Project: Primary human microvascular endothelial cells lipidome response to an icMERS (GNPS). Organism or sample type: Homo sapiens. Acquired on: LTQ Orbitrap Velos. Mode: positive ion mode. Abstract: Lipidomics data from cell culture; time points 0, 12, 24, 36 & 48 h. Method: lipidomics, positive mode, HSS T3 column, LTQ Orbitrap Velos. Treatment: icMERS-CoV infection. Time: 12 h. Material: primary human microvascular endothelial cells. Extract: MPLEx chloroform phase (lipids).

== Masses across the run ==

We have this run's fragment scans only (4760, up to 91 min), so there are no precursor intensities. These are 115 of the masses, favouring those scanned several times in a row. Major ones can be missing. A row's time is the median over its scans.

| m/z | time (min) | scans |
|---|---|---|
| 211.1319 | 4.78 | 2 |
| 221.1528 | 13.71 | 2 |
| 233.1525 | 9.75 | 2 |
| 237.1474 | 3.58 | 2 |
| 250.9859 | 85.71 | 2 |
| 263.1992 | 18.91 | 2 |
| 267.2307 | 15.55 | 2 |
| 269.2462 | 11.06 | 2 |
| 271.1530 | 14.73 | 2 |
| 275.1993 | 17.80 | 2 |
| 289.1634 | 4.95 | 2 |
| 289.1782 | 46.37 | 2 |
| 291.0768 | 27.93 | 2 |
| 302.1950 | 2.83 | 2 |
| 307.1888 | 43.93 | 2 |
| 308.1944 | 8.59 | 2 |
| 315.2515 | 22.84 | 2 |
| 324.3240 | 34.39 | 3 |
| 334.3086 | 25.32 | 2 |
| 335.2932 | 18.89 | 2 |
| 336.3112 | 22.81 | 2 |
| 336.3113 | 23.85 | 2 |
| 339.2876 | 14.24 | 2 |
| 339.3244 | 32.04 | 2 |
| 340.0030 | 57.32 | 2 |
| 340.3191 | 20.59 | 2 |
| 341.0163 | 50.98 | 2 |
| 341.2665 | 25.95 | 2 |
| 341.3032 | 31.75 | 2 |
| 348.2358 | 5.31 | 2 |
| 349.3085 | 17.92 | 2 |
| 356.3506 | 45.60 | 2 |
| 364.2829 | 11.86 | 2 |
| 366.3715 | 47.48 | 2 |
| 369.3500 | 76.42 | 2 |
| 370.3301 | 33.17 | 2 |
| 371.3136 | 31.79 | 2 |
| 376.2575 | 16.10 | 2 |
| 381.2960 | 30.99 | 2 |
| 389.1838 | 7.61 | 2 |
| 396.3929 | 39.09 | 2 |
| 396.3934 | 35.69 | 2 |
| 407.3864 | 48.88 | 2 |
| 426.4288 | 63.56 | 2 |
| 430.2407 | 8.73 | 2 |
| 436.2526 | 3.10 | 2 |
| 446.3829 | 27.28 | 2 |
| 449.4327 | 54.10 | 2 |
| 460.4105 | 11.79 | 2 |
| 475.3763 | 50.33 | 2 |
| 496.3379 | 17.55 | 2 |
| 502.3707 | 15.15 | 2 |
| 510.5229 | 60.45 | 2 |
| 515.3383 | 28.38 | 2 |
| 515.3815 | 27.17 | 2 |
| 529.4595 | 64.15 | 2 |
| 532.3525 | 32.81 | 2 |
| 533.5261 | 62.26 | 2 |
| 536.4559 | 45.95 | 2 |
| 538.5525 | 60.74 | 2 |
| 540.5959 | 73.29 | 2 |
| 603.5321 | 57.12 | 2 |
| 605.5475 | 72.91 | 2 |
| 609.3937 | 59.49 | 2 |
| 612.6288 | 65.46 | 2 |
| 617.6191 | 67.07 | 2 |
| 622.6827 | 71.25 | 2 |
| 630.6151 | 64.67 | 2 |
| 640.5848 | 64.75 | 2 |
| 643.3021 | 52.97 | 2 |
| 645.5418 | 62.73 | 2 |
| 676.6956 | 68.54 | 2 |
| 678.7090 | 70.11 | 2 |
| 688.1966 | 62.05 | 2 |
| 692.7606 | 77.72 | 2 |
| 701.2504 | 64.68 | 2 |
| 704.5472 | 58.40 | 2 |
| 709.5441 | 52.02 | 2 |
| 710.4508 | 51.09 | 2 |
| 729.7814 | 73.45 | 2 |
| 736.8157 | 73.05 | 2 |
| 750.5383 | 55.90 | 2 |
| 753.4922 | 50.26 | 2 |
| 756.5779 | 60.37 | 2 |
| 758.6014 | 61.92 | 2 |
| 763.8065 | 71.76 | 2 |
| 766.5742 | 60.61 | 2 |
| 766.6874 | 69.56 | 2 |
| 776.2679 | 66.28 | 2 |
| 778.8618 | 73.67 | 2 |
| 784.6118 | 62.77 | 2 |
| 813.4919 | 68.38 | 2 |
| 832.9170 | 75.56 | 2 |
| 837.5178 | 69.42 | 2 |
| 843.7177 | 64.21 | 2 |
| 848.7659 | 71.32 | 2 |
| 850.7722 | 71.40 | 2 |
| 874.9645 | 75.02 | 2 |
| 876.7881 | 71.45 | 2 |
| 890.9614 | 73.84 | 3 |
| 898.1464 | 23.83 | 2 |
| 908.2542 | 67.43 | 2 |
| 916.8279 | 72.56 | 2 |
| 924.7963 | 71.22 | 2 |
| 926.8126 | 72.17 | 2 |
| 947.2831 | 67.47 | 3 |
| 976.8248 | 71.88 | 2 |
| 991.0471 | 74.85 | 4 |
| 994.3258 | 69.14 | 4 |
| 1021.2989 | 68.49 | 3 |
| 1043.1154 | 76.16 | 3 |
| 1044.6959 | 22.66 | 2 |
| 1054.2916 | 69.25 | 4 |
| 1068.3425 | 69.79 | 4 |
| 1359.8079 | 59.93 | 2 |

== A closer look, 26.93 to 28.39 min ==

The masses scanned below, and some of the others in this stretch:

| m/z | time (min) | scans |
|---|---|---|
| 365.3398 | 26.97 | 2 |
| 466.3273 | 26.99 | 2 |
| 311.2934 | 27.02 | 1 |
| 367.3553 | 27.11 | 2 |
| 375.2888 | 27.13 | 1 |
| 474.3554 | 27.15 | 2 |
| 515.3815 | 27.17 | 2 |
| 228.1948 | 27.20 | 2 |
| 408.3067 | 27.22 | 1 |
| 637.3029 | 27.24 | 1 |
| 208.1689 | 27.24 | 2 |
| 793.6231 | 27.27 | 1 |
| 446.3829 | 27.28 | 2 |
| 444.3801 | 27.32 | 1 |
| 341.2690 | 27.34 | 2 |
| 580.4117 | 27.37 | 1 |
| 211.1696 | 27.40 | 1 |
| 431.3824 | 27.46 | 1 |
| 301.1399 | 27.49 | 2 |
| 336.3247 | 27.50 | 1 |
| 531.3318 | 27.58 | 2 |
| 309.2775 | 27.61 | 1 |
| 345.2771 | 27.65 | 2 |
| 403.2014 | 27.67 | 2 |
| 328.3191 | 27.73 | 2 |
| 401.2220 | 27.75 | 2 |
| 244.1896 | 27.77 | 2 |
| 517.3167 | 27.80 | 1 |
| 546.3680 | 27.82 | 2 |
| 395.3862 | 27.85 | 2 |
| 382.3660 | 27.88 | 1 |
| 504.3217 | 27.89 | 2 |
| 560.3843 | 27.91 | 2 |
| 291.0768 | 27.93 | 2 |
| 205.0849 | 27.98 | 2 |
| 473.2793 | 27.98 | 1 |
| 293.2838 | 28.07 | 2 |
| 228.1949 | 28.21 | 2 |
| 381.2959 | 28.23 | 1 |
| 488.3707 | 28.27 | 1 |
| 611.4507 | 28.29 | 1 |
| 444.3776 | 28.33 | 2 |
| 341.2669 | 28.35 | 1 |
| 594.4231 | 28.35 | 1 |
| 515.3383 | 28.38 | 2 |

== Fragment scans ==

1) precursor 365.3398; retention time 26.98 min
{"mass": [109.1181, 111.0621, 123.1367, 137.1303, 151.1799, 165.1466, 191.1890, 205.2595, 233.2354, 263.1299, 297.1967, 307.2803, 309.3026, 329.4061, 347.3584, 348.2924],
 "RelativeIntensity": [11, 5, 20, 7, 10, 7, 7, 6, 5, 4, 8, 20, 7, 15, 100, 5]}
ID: Ion formula C24H45O2+; adduct and structure open. This scan alone may not settle the call. Some main peaks are unassigned, so the spectrum may be mixed.

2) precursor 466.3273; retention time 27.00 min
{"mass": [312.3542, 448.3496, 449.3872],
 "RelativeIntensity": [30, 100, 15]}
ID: Ion formula C23H49NO6P+; adduct and structure open. This scan alone may not settle the call. Some main peaks are unassigned, so the spectrum may be mixed.

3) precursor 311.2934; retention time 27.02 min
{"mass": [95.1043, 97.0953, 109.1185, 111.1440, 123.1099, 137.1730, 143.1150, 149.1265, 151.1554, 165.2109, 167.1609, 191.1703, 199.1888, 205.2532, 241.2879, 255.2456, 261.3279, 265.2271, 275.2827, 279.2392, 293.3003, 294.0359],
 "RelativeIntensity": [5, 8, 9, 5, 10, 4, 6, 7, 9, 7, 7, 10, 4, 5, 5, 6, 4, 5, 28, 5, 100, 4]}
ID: Tentative composition C20H39O2+. This ion alone may not settle the call. Some main peaks are unassigned, so the spectrum may be mixed.

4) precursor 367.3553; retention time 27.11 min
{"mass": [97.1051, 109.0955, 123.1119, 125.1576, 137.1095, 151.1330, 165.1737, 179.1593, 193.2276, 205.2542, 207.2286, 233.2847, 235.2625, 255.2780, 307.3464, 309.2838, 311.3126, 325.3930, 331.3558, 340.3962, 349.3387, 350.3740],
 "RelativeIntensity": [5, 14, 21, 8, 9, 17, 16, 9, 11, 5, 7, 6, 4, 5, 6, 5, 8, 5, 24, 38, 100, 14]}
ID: Tentative composition C24H47O2+. Some main peaks are unassigned, so the spectrum may be mixed.

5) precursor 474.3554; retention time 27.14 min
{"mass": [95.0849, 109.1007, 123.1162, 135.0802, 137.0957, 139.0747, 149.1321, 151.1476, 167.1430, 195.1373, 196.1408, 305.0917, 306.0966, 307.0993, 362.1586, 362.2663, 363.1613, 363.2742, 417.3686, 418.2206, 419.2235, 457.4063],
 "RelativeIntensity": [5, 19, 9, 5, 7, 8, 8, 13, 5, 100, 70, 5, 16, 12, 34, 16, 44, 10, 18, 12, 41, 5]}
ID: Tentative composition C29H48NO4+. Some main peaks are unassigned, so the spectrum may be mixed.

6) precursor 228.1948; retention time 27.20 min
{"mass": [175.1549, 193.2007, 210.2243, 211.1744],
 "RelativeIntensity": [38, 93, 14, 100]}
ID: Tentative composition C13H26NO2+. Some main peaks are unassigned, so the spectrum may be mixed.

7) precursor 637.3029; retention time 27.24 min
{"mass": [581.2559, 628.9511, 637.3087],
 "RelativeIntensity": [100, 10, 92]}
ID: Candidate ion formulas, none certain: C29H49O15+ 0.47; C27H50NaO15+ 0.17.

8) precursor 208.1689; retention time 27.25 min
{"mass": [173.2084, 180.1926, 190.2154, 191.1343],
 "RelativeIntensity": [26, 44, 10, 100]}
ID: Ion formula C13H22NO+; adduct and structure open. This scan alone may not settle the call. Some main peaks are unassigned, so the spectrum may be mixed.

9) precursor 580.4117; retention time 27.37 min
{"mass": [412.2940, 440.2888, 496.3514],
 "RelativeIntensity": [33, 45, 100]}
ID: Tentative composition C35H54N3O4+. (p = 0.64)

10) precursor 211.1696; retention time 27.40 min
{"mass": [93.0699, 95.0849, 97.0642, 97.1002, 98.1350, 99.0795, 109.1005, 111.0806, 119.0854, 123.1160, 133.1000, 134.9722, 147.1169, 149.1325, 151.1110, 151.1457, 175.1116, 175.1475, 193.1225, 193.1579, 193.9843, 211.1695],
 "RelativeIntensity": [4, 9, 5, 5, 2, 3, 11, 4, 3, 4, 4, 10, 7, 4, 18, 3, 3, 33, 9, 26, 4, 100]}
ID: Assigned product ions: 193.1579 C13H21O+, 175.1475 C13H19+, 151.1110 C10H15O+, 109.1005 C8H13+. Ion C13H23O2+, likely [M+H]+ of C13H22O2; structure open. (p = 0.89)

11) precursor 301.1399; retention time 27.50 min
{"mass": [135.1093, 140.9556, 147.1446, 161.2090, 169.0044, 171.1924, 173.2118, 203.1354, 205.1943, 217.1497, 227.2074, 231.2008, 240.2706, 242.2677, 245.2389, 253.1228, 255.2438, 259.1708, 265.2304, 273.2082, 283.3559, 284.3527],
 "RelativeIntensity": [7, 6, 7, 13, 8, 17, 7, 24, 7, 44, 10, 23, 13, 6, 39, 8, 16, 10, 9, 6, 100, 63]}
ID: Tentative composition C16H22NaO4+. This scan alone may not settle the call.

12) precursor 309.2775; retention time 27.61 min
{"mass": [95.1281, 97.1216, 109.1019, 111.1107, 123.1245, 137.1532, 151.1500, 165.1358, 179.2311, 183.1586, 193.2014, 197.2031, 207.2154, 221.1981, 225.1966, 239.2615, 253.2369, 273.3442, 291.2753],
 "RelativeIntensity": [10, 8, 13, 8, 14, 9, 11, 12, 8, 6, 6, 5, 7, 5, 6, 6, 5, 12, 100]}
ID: Tentative composition C20H37O2+. Some main peaks are unassigned, so the spectrum may be mixed.

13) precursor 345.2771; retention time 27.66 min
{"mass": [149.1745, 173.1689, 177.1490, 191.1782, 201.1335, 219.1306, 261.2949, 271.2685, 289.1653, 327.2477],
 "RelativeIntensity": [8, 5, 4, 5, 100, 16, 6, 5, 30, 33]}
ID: Ion formula C23H37O2+; adduct and structure open. This scan alone may not settle the call.

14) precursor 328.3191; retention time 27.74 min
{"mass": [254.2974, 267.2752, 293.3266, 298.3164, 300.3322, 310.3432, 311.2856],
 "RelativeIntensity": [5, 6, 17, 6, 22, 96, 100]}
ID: Ion formula C20H42NO2+; adduct and structure open. Some main peaks are unassigned, so the spectrum may be mixed.

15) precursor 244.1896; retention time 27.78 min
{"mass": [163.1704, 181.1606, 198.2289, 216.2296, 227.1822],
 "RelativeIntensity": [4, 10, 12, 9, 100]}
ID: Tentative composition C13H26NO3+. Some main peaks are unassigned, so the spectrum may be mixed.

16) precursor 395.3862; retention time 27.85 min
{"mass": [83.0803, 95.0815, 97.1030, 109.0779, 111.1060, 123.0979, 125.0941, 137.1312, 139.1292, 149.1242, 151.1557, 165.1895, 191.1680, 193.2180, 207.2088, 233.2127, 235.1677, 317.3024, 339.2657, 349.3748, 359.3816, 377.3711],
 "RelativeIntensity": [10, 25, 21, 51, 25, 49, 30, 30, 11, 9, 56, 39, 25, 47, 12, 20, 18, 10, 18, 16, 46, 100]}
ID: Assigned product ions: 207.2088 C15H27+, 137.1312 C10H17+. Tentative composition C26H51O2+. Some main peaks are unassigned, so the spectrum may be mixed.

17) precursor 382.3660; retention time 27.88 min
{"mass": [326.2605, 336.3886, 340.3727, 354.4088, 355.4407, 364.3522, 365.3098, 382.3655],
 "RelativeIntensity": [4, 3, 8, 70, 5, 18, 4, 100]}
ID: Tentative composition C24H48NO2+. This scan alone may not settle the call.

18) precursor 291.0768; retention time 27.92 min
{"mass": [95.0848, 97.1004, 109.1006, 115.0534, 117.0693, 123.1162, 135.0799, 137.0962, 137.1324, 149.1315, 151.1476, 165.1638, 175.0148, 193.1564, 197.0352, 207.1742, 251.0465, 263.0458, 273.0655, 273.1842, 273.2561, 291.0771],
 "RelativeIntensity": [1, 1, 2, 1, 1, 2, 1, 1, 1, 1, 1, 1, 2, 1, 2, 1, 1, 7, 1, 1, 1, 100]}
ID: Losses from the precursor: H2O to 273.0655, C2H4 to 263.0458. Candidate ion formulas, none certain: C15H16O4P+ 0.68; C16H16ClO3+ 0.28. Top candidate: [M+H]+ of C15H15O4P. Assuming C15H16O4P+: assigned product ions: 263.0458 C13H12O4P+, 197.0352 C9H10O3P+.

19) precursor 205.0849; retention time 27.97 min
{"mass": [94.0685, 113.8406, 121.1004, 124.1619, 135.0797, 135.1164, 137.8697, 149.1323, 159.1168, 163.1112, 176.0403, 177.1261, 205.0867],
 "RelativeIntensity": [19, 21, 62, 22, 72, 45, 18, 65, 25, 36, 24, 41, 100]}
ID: Ion formula C12H13O3+; adduct and structure open. This scan alone may not settle the call.

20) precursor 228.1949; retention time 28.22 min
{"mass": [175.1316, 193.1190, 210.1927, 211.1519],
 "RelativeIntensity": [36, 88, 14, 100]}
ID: Tentative composition C13H26NO2+. Some main peaks are unassigned, so the spectrum may be mixed.

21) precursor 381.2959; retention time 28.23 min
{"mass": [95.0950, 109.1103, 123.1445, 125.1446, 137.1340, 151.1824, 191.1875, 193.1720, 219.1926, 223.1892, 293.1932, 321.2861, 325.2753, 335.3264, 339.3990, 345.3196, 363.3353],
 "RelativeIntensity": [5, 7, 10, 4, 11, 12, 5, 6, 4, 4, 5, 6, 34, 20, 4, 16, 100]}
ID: Tentative composition C21H42NaO4+. This scan alone may not settle the call.

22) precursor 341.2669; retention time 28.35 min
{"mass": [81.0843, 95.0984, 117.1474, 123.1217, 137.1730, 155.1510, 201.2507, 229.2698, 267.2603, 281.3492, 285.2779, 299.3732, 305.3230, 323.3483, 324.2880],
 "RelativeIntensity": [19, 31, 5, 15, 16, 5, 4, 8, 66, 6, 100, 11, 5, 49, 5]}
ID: Tentative composition C20H37O4+.

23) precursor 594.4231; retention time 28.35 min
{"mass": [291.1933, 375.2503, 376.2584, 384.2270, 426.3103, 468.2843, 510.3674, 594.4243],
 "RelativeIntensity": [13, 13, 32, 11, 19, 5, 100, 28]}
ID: Candidate ion formulas, none certain: C36H56N3O4+ 0.37.

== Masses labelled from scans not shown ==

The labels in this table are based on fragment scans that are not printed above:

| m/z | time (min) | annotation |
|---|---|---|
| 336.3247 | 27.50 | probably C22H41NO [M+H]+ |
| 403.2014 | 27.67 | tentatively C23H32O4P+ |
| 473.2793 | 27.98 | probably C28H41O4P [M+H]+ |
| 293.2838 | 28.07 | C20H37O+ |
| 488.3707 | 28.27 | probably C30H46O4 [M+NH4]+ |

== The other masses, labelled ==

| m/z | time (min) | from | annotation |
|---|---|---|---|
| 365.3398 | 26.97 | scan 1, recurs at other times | probably C24H45O2+ (the spectrum may be mixed) (perhaps background, or a peak's tail) |
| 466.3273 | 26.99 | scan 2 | probably C23H49NO6P+ (the spectrum may be mixed) |
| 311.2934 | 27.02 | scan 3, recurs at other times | tentatively C20H39O2+ (the spectrum may be mixed) (perhaps background, or a peak's tail) |
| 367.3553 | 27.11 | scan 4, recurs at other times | tentatively C24H47O2+ (the spectrum may be mixed) (perhaps background, or a peak's tail) |
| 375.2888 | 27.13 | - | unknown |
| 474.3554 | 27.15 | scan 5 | tentatively C29H48NO4+ (the spectrum may be mixed) |
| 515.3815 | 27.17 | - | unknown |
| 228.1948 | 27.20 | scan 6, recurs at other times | tentatively C13H26NO2+ (the spectrum may be mixed) (perhaps background, or a peak's tail) |
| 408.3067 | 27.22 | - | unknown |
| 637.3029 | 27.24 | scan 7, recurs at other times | unknown (perhaps background, or a peak's tail) |
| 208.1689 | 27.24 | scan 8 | probably C13H22NO+ (the spectrum may be mixed) |
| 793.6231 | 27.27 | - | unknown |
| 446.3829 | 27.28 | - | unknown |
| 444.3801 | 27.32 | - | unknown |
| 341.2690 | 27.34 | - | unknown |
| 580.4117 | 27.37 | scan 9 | tentatively C35H54N3O4+ |
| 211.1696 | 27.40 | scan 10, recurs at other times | probably C13H22O2 [M+H]+ (perhaps background, or a peak's tail) |
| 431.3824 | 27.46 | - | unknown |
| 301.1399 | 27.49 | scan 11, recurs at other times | tentatively C16H22NaO4+ (perhaps background, or a peak's tail) |
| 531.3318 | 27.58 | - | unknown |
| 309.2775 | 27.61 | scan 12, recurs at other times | tentatively C20H37O2+ (the spectrum may be mixed) (perhaps background, or a peak's tail) |
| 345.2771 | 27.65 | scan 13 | probably C23H37O2+ |
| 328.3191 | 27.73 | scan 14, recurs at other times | probably C20H42NO2+ (the spectrum may be mixed) (perhaps background, or a peak's tail) |
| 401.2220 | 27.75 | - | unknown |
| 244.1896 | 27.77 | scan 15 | tentatively C13H26NO3+ (the spectrum may be mixed) |
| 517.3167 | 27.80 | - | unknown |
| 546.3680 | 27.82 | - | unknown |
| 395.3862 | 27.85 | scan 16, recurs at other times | tentatively C26H51O2+ (the spectrum may be mixed) (perhaps background, or a peak's tail) |
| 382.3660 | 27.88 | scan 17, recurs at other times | tentatively C24H48NO2+ (perhaps background, or a peak's tail) |
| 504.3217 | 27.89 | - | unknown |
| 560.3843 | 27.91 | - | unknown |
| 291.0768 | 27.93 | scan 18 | unknown |
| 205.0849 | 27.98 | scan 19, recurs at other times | probably C12H13O3+ (perhaps background, or a peak's tail) |
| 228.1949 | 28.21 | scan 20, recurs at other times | tentatively C13H26NO2+ (the spectrum may be mixed) (perhaps background, or a peak's tail) |
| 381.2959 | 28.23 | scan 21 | tentatively C21H42NaO4+ |
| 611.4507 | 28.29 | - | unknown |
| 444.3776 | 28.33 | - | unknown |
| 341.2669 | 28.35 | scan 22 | tentatively C20H37O4+ |
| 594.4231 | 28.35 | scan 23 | unknown |
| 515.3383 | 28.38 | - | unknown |